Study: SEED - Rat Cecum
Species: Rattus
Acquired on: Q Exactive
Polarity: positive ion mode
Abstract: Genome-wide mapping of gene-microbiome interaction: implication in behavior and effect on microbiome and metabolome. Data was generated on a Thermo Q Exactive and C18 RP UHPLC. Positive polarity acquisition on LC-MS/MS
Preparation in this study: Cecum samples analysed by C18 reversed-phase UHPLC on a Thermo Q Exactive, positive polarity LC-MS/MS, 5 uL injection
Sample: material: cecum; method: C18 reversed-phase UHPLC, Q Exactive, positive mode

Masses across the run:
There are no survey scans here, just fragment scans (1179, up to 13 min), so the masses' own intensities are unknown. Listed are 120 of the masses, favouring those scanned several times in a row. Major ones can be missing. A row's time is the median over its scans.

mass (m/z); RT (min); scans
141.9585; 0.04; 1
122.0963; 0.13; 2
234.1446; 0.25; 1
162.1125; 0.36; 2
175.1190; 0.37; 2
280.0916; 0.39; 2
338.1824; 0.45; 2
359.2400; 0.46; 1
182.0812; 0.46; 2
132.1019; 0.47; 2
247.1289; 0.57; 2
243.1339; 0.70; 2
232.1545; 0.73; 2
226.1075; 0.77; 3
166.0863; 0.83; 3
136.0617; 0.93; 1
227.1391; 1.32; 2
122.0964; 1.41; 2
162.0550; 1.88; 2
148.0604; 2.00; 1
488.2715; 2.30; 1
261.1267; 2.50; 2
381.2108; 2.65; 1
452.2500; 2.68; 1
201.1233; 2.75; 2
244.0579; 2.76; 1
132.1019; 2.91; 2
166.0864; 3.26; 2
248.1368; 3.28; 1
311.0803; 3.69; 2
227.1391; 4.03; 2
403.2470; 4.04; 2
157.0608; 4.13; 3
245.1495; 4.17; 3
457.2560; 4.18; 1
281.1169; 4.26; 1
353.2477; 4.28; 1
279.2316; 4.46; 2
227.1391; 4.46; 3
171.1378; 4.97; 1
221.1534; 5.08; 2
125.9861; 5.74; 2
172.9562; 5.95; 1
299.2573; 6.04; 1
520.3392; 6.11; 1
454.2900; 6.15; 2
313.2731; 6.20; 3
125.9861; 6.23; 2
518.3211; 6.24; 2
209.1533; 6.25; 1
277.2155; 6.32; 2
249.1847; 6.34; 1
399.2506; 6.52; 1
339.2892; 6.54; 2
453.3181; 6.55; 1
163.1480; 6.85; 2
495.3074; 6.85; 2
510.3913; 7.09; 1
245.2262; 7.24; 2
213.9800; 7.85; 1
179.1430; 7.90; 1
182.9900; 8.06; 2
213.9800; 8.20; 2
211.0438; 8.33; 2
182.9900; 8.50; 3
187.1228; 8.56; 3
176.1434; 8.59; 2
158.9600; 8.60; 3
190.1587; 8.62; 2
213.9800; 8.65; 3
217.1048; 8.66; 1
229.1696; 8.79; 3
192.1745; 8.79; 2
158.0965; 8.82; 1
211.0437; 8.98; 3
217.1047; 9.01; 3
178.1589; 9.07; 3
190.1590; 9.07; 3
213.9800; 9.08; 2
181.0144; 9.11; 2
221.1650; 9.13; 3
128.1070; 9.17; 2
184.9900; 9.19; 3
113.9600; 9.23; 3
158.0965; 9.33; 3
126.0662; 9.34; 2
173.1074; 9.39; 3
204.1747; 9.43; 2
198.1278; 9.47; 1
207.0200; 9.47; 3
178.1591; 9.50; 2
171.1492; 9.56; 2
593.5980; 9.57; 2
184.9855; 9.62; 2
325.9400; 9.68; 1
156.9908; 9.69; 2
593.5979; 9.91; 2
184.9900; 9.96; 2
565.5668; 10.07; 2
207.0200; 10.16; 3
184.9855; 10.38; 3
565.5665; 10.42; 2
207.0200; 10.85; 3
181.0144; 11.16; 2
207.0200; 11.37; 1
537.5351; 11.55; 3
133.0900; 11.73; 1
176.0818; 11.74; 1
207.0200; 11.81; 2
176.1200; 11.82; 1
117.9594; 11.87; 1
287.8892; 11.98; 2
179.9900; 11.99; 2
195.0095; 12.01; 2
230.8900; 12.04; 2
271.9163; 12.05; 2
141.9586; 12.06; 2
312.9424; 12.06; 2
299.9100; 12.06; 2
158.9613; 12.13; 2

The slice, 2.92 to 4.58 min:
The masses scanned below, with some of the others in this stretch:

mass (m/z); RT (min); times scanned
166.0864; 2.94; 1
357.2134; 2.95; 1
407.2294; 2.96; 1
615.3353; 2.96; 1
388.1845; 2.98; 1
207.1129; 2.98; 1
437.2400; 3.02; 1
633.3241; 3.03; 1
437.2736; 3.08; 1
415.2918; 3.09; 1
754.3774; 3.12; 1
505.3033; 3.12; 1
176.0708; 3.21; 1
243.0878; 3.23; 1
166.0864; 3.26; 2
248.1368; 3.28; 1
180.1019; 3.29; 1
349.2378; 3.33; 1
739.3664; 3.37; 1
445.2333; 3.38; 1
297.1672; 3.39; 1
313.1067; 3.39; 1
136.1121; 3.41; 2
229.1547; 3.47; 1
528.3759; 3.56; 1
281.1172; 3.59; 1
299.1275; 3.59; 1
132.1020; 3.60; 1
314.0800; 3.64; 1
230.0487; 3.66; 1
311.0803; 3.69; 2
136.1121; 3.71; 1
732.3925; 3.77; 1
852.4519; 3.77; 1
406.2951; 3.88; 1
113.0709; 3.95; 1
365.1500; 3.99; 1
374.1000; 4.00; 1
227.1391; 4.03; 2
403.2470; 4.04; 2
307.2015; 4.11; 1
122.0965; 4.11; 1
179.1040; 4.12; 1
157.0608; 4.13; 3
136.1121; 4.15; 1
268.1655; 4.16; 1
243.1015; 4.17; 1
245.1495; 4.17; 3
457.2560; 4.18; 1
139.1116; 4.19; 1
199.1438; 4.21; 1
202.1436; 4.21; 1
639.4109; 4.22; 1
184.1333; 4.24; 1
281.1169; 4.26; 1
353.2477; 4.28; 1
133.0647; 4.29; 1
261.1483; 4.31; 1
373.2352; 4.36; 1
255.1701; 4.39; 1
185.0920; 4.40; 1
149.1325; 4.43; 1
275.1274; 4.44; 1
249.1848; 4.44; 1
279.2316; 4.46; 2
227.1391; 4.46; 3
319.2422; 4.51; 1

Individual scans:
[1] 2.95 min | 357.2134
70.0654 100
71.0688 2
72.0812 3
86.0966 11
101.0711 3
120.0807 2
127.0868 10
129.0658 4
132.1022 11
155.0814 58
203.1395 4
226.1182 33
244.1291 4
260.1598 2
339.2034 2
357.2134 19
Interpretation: Ion C16H29N4O5+, likely [M+H]+ of C16H28N4O5; structure open. Likely class: Polypeptides.
Peak assignments:
357.2134: precursor
244.1291: C10H18N3O4+
226.1182: C10H16N3O3+
203.1395: C9H19N2O3+
155.0814: C7H11N2O2+
132.1022: C6H14NO2+
129.0658: C5H9N2O2+
127.0868: C6H11N2O+
86.0966: C5H12N+
70.0654: C4H8N+
Chance of each structure for C16H28N4O5 [M+H]+:
CC(C)CC(NC(=O)C(C)NC(=O)CNC(=O)C1CCCN1)C(=O)O (in silico): 12%
CCC(C)C(NC(=O)C(C)NC(=O)CNC(=O)C1CCCN1)C(=O)O (in silico): 6%
not listed: 82%

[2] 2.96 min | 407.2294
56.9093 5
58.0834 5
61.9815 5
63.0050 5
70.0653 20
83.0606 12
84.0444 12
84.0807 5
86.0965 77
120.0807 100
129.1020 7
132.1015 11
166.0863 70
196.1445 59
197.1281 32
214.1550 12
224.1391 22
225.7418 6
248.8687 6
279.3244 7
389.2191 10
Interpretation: Tentatively Gln-Ile-Phe, CCC(C)C(NC(=O)C(N)CCC(N)=O)C(=O)NC(Cc1ccccc1)C(=O)O or a related isomer (C20H30N4O5, [M+H]+). Likely class: Polypeptides.
Peak assignments:
389.2191: C20H29N4O4+ loss of H2O
224.1391: C11H18N3O2+
214.1550: C10H20N3O2+
197.1281: C10H17N2O2+
196.1445: C10H18N3O+
166.0863: C9H12NO2+
132.1015: C6H14NO2+
129.1020: C6H13N2O+
120.0807: C8H10N+
86.0965: C5H12N+
84.0807: C5H10N+
84.0444: C4H6NO+
83.0606: C4H7N2+
70.0653: C4H8N+
Chance of each structure for C20H30N4O5 [M+H]+:
Gln-Ile-Phe, CCC(C)C(NC(=O)C(N)CCC(N)=O)C(=O)NC(Cc1ccccc1)C(=O)O: 26%
Gln-Leu-Phe, CC(C)CC(NC(=O)C(N)CCC(N)=O)C(=O)NC(Cc1ccccc1)C(=O)O: 8%
not listed: 66%

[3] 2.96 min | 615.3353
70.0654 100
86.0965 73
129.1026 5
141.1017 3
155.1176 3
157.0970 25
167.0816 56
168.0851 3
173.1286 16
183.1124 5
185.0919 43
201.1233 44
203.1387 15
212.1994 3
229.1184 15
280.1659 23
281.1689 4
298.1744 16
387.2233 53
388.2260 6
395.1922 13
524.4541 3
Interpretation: Ion C27H47N6O10+, likely [M+H]+ of C27H46N6O10; structure open. Likely class: Polypeptides.
Peak assignments:
280.1659: C14H22N3O3+
229.1184: C10H17N2O4+
203.1387: C9H19N2O3+
201.1233: C9H17N2O3+
185.0919: C8H13N2O3+
183.1124: C9H15N2O2+
173.1286: C8H17N2O2+
167.0816: C8H11N2O2+
157.0970: C7H13N2O2+
129.1026: C6H13N2O+
86.0965: C5H12N+
70.0654: C4H8N+

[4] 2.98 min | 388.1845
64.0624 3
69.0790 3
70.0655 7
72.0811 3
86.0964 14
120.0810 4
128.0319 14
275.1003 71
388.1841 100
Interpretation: Tentatively Ser-Leu-Phe, CC(C)CC(NC(=O)C(N)CO)C(=O)NC(Cc1ccccc1)C(=O)O or a related isomer (C18H27N3O5, [M+Na]+). Likely class: Polypeptides. Another ion of the same compound would help confirm this.
Peak assignments:
388.1841: precursor
275.1003: C12H16N2NaO4+
128.0319: C3H7NNaO3+
120.0810: C8H10N+
86.0964: C5H12N+
72.0811: C4H10N+
70.0655: C4H8N+

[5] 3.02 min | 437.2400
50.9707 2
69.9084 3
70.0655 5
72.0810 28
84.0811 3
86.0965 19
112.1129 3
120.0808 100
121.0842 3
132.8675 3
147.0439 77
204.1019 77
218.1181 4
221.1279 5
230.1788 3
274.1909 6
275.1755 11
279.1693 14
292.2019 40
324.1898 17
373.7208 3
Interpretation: Ion C21H33N4O6+, likely [M+H]+ of C21H32N4O6; structure open. A better scan would help confirm this.
Peak assignments:
292.2019: C16H26N3O2+
279.1693: C15H23N2O3+
275.1755: C16H23N2O2+
274.1909: C16H24N3O+
221.1279: C12H17N2O2+
204.1019: C12H14NO2+
147.0439: C9H7O2+
120.0808: C8H10N+
86.0965: C5H12N+
72.0810: C4H10N+
70.0655: C4H8N+

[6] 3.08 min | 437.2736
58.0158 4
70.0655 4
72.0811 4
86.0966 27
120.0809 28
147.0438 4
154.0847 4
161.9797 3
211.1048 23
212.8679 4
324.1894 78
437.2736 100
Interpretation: Ion C20H38N4NaO5+, likely [M+Na]+ of C20H38N4O5; structure open. A better scan would help confirm this.
Peak assignments:
437.2736: precursor
324.1894: C14H27N3NaO4+
211.1048: C8H16N2NaO3+
147.0438: C9H7O2+
120.0809: C8H10N+
86.0966: C5H12N+
72.0811: C4H10N+
70.0655: C4H8N+

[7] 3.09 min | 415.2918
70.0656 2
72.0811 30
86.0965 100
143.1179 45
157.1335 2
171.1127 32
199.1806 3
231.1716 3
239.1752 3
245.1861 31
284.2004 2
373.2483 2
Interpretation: Appears at about the same time as scan 6, and the two masses fit one molecule, C20H38N4O5, as [M+Na]+ there and [M+H]+ here. Tentatively CC(C)CC(NC(=O)C(CC(C)C)NC(=O)C(NC(=O)C(C)N)C(C)C)C(=O)O or a related isomer (C20H38N4O5, [M+H]+). Likely class: Polypeptides.
Peak assignments:
245.1861: C12H25N2O3+
171.1127: C8H15N2O2+
143.1179: C7H15N2O+
86.0965: C5H12N+
72.0811: C4H10N+

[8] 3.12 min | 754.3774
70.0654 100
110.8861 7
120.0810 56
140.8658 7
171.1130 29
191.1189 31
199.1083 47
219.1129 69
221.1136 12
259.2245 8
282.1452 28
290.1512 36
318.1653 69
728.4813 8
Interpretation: Low-mass fragments fit 171.1130 C8H15N2O2+, 120.0810 C8H10N+, 70.0654 C4H8N+. Possible markers: 120.0810 (phenylalanine immonium), 70.0654 (proline immonium).

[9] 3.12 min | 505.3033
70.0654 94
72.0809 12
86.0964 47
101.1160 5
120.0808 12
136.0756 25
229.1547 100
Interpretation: Tentatively CCC(C)C(NC(=O)C1CCCN1C(=O)C(NC(=O)C(N)Cc1ccc(O)cc1)C(C)CC)C(=O)O or a related isomer (C26H40N4O6, [M+H]+).
Peak assignments:
229.1547: C11H21N2O3+
136.0756: C8H10NO+
120.0808: C8H10N+
86.0964: C5H12N+
72.0809: C4H10N+
70.0654: C4H8N+

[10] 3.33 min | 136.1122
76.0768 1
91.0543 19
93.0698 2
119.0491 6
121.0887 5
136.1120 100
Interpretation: Composition C9H14N+; not identified further.
Peak assignments:
136.1120: precursor
121.0887: C8H11N+•
93.0698: C7H9+ loss of C2H5N
91.0543: C7H7+ loss of C2H7N

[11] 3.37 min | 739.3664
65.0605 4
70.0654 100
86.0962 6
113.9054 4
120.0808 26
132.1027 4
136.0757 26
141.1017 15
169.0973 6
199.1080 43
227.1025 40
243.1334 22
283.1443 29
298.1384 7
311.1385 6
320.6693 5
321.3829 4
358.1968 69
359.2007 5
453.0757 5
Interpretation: Low-mass fragments fit 169.0973 C8H13N2O2+, 136.0757 C8H10NO+, 120.0808 C8H10N+, 86.0962 C5H12N+, 70.0654 C4H8N+. Possible markers: 136.0757 (tyrosine immonium), 120.0808 (phenylalanine immonium), 70.0654 (proline immonium).

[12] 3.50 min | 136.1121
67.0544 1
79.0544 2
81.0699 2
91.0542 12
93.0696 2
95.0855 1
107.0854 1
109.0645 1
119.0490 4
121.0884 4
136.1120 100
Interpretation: Composition C9H14N+; not identified further.
Peak assignments:
136.1120: precursor
121.0884: C8H11N+•
107.0854: C8H11+ loss of CH3N
95.0855: C7H11+ loss of C2H3N
93.0696: C7H9+ loss of C2H5N
91.0542: C7H7+ loss of C2H7N
81.0699: C6H9+ loss of C3H5N
79.0544: C6H7+ loss of C3H7N
67.0544: C5H7+ loss of C4H7N

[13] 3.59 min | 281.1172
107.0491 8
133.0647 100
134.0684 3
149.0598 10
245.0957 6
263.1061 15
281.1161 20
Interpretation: Composition C18H17O3+; not identified further. Likely class: Furanoid lignans.
Peak assignments:
281.1161: precursor
263.1061: C18H15O2+ loss of H2O
245.0957: C18H13O+ loss of 2 H2O
149.0598: C9H9O2+
133.0647: C9H9O+
107.0491: C7H7O+

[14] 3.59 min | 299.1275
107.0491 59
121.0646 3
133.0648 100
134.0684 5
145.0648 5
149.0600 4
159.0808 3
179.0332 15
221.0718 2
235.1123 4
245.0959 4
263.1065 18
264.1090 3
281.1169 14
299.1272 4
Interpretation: [M+H]+ of Enterolactone (C18H18O4); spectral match. c1(CC2COC(=O)C2Cc2cccc(O)c2)cccc(O)c1 Stereochemistry is not determined. Compound class: Lignans, neolignans and related compounds > Furanoid lignans.
Peak assignments:
299.1272: precursor
281.1169: C18H17O3+ loss of H2O
263.1065: C18H15O2+ loss of 2 H2O
245.0959: C18H13O+ loss of 3 H2O
235.1123: C17H15O+ loss of CH2O2 + H2O
159.0808: C11H11O+
149.0600: C9H9O2+
145.0648: C10H9O+
133.0648: C9H9O+
121.0646: C8H9O+
107.0491: C7H7O+ (*Cc1cccc(O)c1)

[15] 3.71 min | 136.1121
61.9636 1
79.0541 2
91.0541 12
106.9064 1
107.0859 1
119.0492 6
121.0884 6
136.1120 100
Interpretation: Composition C9H14N+; not identified further.
Peak assignments:
136.1120: precursor
121.0884: C8H11N+•
107.0859: C8H11+ loss of CH3N
91.0541: C7H7+ loss of C2H7N
79.0541: C6H7+ loss of C3H7N

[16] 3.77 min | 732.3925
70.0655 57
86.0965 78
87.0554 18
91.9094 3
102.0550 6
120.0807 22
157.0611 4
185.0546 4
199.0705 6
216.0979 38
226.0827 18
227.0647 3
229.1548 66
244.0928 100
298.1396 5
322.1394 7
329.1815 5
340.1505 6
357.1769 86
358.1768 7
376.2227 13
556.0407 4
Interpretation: Low-mass fragments fit 120.0807 C8H10N+, 102.0550 C4H8NO2+, 87.0554 C3H7N2O+, 86.0965 C5H12N+, 70.0655 C4H8N+. Possible markers: 120.0807 (phenylalanine immonium), 86.0965 (leucine or isoleucine immonium), 70.0655 (proline immonium).

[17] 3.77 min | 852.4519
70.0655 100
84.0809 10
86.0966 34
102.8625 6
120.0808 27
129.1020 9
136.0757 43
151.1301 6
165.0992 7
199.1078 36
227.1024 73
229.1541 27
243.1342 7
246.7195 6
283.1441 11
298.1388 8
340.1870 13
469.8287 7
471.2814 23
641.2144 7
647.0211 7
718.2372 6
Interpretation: Ion C43H62N7O11+, likely [M+H]+ of C43H61N7O11; structure open.
Peak assignments:
298.1388: C13H20N3O5+
283.1441: C17H19N2O2+
229.1541: C11H21N2O3+
227.1024: C10H15N2O4+
199.1078: C9H15N2O3+
136.0757: C8H10NO+
129.1020: C6H13N2O+
120.0808: C8H10N+
86.0966: C5H12N+
84.0809: C5H10N+
70.0655: C4H8N+

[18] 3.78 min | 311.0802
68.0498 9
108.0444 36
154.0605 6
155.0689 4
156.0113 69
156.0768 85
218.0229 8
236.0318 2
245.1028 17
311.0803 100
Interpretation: [M+H]+, C12H14N4O4S, COc1cc(NS(=O)(=O)c2ccc(N)cc2)nc(OC)n1, Sulfadimethoxine [level 2] Stereochemistry is not determined. Compound class: Benzenoids / Benzene and substituted derivatives.
Peak assignments:
311.0803: precursor
245.1028: C12H13N4O2+ loss of H2O2S
218.0229: C6H8N3O4S+ (*S(=O)(=O)Nc1cc(OC)nc(OC)n1)
156.0768: C6H10N3O2+ (*Nc1cc(OC)nc(OC)n1)
156.0113: C6H6NO2S+ (*S(=O)(=O)c1ccc(N)cc1)
108.0444: C6H6NO+

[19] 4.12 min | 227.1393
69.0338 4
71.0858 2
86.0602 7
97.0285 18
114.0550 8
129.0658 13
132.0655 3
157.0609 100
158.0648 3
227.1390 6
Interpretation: Ion C11H19N2O3+, likely [M+H]+ of C11H18N2O3; structure open. Likely class: Azolidines.
Peak assignments:
227.1390: precursor
157.0609: C6H9N2O3+ loss of C5H10
129.0658: C5H9N2O2+ loss of C6H10O
114.0550: C5H8NO2+
97.0285: C5H5O2+
86.0602: C4H8NO+
69.0338: C4H5O+

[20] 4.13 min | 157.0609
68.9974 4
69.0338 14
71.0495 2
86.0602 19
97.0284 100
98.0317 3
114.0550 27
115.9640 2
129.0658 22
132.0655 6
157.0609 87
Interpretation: Composition C6H9N2O3+; not identified further. Likely class: Diazines. May be an in-source fragment.
Peak assignments:
157.0609: precursor
129.0658: C5H9N2O2+ loss of CO
114.0550: C5H8NO2+ loss of HNCO
97.0284: C5H5O2+ loss of CH4N2O
86.0602: C4H8NO+ loss of C2HNO2
69.0338: C4H5O+ loss of C2H4N2O2
68.9974: C3HO2+ loss of C3H8N2O

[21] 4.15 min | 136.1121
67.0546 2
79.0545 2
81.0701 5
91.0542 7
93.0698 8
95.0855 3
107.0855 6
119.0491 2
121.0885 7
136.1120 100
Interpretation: Composition C9H14N+; not identified further.
Peak assignments:
136.1120: precursor
121.0885: C8H11N+•
107.0855: C8H11+ loss of CH3N
95.0855: C7H11+ loss of C2H3N
93.0698: C7H9+ loss of C2H5N
91.0542: C7H7+ loss of C2H7N
81.0701: C6H9+ loss of C3H5N
79.0545: C6H7+ loss of C3H7N
67.0546: C5H7+ loss of C4H7N

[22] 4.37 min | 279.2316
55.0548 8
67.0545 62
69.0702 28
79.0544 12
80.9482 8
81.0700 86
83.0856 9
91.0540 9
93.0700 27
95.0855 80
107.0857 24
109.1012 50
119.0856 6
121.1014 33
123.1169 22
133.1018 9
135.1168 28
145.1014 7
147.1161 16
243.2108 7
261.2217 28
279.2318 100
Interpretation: Composition C18H31O2+; not identified further. Likely class: Fatty Acyls.
Peak assignments:
279.2318: precursor
261.2217: C18H29O+ loss of H2O
243.2108: C18H27+ loss of 2 H2O
147.1161: C11H15+
145.1014: C11H13+
135.1168: C10H15+
133.1018: C10H13+
123.1169: C9H15+
121.1014: C9H13+
119.0856: C9H11+
109.1012: C8H13+
107.0857: C8H11+
95.0855: C7H11+
93.0700: C7H9+
91.0540: C7H7+
83.0856: C6H11+
81.0700: C6H9+
79.0544: C6H7+
69.0702: C5H9+
67.0545: C5H7+
55.0548: C4H7+

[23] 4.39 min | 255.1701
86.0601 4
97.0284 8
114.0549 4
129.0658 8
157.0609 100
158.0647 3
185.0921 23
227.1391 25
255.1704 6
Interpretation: Ion C13H23N2O3+, likely [M+H]+ of C13H22N2O3; structure open. Likely class: Diazines.
Peak assignments:
255.1704: precursor
227.1391: C11H19N2O3+ loss of C2H4
185.0921: C8H13N2O3+ loss of C5H10
157.0609: C6H9N2O3+ loss of C7H14
129.0658: C5H9N2O2+
114.0549: C5H8NO2+
97.0284: C5H5O2+
Chance of each structure for C13H22N2O3 [M+H]+:
1,5-diethyl-5-pentan-2-yl-1,3-diazinane-2,4,6-trione, CCCC(C)C1(CC)C(=O)NC(=O)N(CC)C1=O: 13%
5,5-diethyl-1-pentan-3-yl-1,3-diazinane-2,4,6-trione, CCC(CC)N1C(=O)NC(=O)C(CC)(CC)C1=O: 4%
not listed: 83%

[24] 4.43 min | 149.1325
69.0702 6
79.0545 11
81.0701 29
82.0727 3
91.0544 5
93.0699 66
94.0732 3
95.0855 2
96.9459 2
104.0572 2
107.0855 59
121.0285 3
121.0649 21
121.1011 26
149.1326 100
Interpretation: Composition C11H17+; not identified further.
Peak assignments:
149.1326: precursor
121.1011: C9H13+ loss of C2H4
107.0855: C8H11+ loss of C3H6
93.0699: C7H9+ loss of C4H8
91.0544: C7H7+ loss of C4H10
81.0701: C6H9+ loss of C5H8
79.0545: C6H7+ loss of C5H10
69.0702: C5H9+ loss of C6H8

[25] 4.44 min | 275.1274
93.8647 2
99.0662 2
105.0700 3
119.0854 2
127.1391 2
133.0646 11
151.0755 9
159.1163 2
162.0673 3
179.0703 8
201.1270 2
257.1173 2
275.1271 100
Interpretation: Composition C16H19O4+; not identified further.
Peak assignments:
275.1271: precursor
257.1173: C16H17O3+ loss of H2O
201.1270: C14H17O+ loss of C2H2O3
179.0703: C10H11O3+ loss of C6H8O
162.0673: C10H10O2+•
159.1163: C12H15+
151.0755: C9H11O2+
133.0646: C9H9O+
119.0854: C9H11+
105.0700: C8H9+

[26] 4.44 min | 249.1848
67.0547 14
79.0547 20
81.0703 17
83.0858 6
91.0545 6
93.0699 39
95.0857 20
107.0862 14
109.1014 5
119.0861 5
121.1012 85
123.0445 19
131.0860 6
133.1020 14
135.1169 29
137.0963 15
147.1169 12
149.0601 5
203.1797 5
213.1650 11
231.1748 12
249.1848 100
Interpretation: Composition C16H25O2+; not identified further.
Peak assignments:
249.1848: precursor
231.1748: C16H23O+ loss of H2O
203.1797: C15H23+ loss of CH2O2
149.0601: C9H9O2+
147.1169: C11H15+
137.0963: C9H13O+
135.1169: C10H15+
133.1020: C10H13+
131.0860: C10H11+
123.0445: C7H7O2+
121.1012: C9H13+
119.0861: C9H11+
109.1014: C8H13+
107.0862: C8H11+
95.0857: C7H11+
93.0699: C7H9+
91.0545: C7H7+
83.0858: C6H11+
81.0703: C6H9+
79.0547: C6H7+
67.0547: C5H7+

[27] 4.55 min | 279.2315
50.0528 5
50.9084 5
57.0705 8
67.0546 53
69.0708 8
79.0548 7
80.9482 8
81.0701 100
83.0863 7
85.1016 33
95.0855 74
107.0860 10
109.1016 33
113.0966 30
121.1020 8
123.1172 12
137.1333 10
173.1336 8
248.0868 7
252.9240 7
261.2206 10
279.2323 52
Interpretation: Composition C18H31O2+; not identified further. Likely class: Fatty Acyls.
Peak assignments:
279.2323: precursor
261.2206: C18H29O+ loss of H2O
137.1333: C10H17+
123.1172: C9H15+
121.1020: C9H13+
113.0966: C7H13O+
109.1016: C8H13+
107.0860: C8H11+
95.0855: C7H11+
85.1016: C6H13+
83.0863: C6H11+
81.0701: C6H9+
79.0548: C6H7+
69.0708: C5H9+
67.0546: C5H7+
57.0705: C4H9+

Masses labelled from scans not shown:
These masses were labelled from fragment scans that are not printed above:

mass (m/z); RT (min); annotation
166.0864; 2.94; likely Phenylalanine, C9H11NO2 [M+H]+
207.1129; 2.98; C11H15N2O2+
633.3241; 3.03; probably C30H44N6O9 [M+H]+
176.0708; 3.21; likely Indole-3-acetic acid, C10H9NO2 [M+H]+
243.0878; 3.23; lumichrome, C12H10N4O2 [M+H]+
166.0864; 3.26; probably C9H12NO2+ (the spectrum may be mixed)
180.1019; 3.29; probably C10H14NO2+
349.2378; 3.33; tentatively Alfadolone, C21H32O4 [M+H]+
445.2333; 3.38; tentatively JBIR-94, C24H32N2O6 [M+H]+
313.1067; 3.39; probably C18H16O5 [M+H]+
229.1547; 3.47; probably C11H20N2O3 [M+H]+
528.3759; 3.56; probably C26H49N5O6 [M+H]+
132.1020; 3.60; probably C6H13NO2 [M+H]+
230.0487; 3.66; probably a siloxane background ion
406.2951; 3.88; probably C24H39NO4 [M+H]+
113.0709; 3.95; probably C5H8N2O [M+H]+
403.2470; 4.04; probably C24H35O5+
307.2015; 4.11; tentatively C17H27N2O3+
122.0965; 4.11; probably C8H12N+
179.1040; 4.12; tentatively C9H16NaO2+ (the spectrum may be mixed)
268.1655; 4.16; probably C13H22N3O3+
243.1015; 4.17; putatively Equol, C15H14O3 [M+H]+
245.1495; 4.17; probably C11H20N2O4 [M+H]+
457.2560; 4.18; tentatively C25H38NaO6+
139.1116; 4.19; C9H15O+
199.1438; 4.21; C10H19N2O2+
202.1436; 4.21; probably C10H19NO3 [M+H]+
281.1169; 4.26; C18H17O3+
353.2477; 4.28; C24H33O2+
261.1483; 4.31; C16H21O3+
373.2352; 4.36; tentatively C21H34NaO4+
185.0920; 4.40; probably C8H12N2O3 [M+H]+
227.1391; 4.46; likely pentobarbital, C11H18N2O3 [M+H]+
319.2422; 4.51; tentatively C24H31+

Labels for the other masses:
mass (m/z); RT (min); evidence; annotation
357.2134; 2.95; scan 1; probably C16H28N4O5 [M+H]+
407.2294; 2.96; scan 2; tentatively Gln-Ile-Phe or an isomer, C20H30N4O5 [M+H]+
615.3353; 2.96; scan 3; probably C27H46N6O10 [M+H]+
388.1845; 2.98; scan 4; tentatively Ser-Leu-Phe or an isomer, C18H27N3O5 [M+Na]+
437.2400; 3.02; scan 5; probably C21H32N4O6 [M+H]+
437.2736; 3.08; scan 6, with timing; probably [M+Na]+ of the molecule that gives 415.2918 (C20H38N4O5)
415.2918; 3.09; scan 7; tentatively CC(C)CC(NC(=O)C(CC(C)C)NC(=O)C(NC(=O)C(C)N)C(C)C)C(=O)O or an isomer, C20H38N4O5 [M+H]+
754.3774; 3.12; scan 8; not assigned
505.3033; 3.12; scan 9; tentatively CCC(C)C(NC(=O)C1CCCN1C(=O)C(NC(=O)C(N)Cc1ccc(O)cc1)C(C)CC)C(=O)O or an isomer, C26H40N4O6 [M+H]+
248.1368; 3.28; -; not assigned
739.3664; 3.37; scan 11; not assigned
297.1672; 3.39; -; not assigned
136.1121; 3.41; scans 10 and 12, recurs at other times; C9H14N+ (perhaps background, or a peak's tail)
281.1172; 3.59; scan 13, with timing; probably [M+H-H2O]+ of the molecule that gives 299.1275 (putatively Enterolactone)
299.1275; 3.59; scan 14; putatively Enterolactone, C18H18O4 [M+H]+
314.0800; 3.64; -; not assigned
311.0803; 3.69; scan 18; putatively Sulfadimethoxine, C12H14N4O4S [M+H]+, often an added standard
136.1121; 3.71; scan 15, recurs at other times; C9H14N+ (perhaps background, or a peak's tail)
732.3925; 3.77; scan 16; not assigned
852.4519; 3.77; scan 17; probably C43H61N7O11 [M+H]+
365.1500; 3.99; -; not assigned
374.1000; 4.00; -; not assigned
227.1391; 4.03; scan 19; probably C11H18N2O3 [M+H]+
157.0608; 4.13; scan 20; C6H9N2O3+
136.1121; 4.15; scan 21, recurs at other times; C9H14N+ (perhaps background, or a peak's tail)
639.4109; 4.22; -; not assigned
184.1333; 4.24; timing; probably [M+H-H2O]+ of the molecule that gives 202.1436 (C10H19NO3)
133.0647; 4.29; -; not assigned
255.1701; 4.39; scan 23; probably C13H22N2O3 [M+H]+
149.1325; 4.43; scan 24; C11H17+
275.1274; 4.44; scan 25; C16H19O4+
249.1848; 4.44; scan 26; C16H25O2+
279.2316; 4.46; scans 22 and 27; C18H31O2+

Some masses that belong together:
- At 3.09 min, 2 masses probably come from one molecule, tentatively CC(C)CC(NC(=O)C(CC(C)C)NC(=O)C(NC(=O)C(C)N)C(C)C)C(=O)O or an isomer (C20H38N4O5): 415.2918 [M+H]+ and 437.2736 [M+Na]+.
- At 3.59 min, 2 masses probably come from one molecule, putatively Enterolactone (C18H18O4): 299.1275 [M+H]+ and 281.1172 [M+H-H2O]+.
- At 4.21 min, 2 masses probably come from one molecule, C10H19NO3: 202.1436 [M+H]+ and 184.1333 [M+H-H2O]+.